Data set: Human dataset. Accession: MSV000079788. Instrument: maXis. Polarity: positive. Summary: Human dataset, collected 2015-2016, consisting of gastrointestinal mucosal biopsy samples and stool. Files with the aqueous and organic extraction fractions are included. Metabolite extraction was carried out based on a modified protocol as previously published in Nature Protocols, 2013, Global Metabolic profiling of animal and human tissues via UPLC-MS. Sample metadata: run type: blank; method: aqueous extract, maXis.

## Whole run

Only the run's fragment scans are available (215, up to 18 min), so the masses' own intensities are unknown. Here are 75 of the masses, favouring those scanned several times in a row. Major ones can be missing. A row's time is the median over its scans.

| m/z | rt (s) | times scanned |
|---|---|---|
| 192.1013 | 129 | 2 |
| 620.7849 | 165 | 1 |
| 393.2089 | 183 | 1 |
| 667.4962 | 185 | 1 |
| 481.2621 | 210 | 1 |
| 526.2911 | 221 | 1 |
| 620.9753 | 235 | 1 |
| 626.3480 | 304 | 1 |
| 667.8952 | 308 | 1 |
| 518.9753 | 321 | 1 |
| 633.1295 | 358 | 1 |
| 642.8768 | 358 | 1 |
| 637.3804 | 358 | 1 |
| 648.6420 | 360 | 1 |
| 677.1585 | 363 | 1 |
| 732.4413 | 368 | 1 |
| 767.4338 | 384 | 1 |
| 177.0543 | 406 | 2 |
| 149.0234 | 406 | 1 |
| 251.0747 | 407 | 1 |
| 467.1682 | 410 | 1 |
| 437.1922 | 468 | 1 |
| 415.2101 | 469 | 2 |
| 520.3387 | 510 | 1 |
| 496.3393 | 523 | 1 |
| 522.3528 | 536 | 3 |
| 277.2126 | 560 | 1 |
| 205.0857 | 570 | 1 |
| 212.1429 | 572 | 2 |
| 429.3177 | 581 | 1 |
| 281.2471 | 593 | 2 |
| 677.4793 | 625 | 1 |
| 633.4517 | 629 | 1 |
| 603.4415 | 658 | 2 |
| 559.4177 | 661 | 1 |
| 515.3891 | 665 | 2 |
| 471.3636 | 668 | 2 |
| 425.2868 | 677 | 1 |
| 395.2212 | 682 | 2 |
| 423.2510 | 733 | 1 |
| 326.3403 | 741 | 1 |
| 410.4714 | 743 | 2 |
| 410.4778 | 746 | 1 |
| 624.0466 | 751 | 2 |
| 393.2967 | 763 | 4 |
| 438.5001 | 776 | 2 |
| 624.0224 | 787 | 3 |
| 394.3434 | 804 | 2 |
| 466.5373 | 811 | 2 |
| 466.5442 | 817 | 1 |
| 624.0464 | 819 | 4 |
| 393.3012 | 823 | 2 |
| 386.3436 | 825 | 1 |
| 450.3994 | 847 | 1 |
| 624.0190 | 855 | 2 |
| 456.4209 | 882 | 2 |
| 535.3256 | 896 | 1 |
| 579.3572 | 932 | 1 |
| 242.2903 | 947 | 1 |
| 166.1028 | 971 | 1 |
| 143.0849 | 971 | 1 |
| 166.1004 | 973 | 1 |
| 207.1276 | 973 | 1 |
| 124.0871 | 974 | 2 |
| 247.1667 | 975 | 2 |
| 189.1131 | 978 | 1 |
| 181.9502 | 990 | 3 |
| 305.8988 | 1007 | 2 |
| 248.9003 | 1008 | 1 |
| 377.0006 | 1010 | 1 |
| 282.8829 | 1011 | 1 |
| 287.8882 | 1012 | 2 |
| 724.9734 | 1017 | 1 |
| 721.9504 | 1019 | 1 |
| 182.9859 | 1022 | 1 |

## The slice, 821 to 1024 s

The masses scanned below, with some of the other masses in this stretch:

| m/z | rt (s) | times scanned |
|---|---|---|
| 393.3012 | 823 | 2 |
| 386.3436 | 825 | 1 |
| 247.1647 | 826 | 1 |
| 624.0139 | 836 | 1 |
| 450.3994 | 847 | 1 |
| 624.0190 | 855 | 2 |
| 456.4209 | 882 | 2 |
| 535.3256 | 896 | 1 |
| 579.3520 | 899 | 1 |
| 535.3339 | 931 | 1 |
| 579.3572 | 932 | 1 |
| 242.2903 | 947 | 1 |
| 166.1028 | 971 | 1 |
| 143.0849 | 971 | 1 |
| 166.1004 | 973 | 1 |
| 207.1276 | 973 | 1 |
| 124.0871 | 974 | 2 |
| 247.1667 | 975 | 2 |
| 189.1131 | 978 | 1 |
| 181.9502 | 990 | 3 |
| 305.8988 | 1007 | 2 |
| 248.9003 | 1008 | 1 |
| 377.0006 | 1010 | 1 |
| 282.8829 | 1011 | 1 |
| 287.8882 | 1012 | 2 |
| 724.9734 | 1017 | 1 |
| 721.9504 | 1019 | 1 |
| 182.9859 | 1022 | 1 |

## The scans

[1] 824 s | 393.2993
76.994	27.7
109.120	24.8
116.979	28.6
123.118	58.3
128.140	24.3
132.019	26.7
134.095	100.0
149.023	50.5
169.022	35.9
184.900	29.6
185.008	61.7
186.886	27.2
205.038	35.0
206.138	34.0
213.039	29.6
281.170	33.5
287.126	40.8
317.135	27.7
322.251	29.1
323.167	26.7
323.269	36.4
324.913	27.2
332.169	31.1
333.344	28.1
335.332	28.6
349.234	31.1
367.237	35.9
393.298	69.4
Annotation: Fragments with one fitting formula: 169.022 C6H5N2O4+, 123.118 C9H15+.

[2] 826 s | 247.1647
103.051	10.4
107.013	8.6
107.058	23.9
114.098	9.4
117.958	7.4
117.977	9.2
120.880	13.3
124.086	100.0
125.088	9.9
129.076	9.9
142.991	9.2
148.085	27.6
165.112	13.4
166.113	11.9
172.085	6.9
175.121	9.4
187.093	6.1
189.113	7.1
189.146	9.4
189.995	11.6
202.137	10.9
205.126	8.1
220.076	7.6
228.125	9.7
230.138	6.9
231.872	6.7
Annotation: Ion formula probably C11H23N2O4+.

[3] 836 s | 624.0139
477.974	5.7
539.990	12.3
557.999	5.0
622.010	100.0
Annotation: Reads as inorganic or metal-containing ion.

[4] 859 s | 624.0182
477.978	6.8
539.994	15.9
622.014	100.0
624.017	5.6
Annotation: Reads as inorganic or metal-containing ion.

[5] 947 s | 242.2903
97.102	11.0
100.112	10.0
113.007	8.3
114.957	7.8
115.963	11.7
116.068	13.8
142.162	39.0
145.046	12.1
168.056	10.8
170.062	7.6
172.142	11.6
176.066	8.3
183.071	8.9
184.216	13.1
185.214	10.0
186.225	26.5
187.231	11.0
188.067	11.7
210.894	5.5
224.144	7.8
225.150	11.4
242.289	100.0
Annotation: Unassigned.

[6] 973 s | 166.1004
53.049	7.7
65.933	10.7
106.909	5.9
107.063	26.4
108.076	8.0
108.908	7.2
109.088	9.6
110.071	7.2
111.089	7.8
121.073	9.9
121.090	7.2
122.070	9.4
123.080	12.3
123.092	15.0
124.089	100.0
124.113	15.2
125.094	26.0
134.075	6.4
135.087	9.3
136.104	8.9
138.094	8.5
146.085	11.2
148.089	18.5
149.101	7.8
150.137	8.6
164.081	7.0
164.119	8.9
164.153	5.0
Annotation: Precursor loses H2O to 148.089, C2H2O to 124.089.

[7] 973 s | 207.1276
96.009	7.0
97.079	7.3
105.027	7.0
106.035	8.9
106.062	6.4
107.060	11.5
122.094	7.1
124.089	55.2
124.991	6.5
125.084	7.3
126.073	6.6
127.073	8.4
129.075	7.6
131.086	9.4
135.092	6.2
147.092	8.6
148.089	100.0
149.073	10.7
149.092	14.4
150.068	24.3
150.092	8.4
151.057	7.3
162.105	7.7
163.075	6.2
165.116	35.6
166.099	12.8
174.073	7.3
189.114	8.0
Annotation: Fragments with one fitting formula: 150.092 C9H12NO+, 131.086 C10H11+.

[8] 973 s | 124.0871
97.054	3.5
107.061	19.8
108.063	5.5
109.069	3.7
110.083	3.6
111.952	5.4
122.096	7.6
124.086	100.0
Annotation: Likely formula C6H9N3 ([M+H]+, ion C6H10N3+).

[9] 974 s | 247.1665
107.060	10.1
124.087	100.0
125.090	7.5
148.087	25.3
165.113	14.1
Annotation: Comes out with scan 8, and together they fit one molecule, C6H9N3, as [M+H]+ there and [2M+H]+ here. So this ion is probably C12H19N6+.
Assigned peaks: 165.113: C8H13N4+ (C4H6N2 lost); 148.087: C8H10N3+ (C4H9N3 lost); 124.087: C6H10N3+; 107.060: C6H7N2+

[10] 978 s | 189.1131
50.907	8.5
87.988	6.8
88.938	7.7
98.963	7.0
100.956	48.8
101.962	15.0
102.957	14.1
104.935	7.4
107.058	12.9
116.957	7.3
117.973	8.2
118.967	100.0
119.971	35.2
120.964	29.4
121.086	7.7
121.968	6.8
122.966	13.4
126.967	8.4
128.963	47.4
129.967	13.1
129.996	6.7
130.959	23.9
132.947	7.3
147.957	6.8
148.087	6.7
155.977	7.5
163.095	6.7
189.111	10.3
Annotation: Ion formula probably C10H13N4+. A better scan would help confirm this. Some main peaks are unassigned, so the spectrum may be mixed.

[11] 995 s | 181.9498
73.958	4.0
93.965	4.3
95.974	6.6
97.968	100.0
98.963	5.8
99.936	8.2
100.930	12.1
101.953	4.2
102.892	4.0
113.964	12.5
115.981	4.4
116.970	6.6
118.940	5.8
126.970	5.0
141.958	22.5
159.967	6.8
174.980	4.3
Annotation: Reads as inorganic or metal-containing ion.

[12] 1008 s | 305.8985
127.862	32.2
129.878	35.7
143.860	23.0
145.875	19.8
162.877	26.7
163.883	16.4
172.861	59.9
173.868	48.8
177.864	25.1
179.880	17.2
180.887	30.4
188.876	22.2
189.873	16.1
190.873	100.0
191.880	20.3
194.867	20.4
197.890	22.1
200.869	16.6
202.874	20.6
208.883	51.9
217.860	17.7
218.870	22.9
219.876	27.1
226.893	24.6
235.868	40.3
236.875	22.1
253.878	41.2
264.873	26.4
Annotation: Reads as inorganic or metal-containing ion.

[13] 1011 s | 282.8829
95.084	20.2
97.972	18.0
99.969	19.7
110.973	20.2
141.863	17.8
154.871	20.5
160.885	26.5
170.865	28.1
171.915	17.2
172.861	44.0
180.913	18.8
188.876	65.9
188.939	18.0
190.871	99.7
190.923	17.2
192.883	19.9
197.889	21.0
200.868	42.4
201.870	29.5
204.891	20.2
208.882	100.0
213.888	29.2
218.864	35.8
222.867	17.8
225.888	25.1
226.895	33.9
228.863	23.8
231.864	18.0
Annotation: Precursor loses C2H2O3 to 208.882, C2H8NO4P to 141.863.

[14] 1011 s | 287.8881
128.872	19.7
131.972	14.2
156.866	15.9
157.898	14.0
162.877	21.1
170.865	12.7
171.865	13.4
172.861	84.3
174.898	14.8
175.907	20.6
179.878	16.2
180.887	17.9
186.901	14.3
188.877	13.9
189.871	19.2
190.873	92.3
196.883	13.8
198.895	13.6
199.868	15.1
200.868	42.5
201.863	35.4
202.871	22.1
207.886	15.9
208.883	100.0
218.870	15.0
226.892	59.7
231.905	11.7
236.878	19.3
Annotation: Reads as inorganic or metal-containing ion.

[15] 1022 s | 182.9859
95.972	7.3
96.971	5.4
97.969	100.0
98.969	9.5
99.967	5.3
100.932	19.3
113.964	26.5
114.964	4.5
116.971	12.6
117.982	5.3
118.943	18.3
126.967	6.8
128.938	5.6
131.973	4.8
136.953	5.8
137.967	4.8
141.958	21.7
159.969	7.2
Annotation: Reads as inorganic or metal-containing ion.

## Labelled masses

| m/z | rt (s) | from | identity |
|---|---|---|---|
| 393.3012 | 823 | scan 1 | unlabelled |
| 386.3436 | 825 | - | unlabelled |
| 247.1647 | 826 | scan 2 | tentatively C11H23N2O4+ |
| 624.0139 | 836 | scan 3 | probably an inorganic or metal-containing ion |
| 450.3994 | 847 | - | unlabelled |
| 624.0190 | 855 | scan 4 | probably an inorganic or metal-containing ion |
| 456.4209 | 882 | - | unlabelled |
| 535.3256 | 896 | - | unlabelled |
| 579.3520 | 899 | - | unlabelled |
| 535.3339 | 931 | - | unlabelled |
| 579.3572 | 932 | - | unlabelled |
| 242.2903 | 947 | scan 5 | unlabelled |
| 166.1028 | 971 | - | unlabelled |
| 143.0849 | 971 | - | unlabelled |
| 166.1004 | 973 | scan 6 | unlabelled |
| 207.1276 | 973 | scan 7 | unlabelled |
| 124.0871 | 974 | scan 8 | probably C6H9N3 [M+H]+ |
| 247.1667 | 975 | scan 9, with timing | probably [2M+H]+ of the molecule that gives 124.0871 (C6H9N3) |
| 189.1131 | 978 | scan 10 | tentatively C10H13N4+ (the spectrum may be mixed) |
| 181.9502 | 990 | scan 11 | probably an inorganic or metal-containing ion |
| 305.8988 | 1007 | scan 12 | probably an inorganic or metal-containing ion |
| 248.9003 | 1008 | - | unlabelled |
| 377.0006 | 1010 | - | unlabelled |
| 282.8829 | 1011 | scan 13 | unlabelled |
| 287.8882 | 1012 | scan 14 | probably an inorganic or metal-containing ion |
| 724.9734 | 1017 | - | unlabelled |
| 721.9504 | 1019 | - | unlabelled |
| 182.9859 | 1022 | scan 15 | probably an inorganic or metal-containing ion |

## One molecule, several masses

- At 974 s, 2 masses probably come from one molecule, C6H9N3: 124.0871 [M+H]+ and 247.1667 [2M+H]+.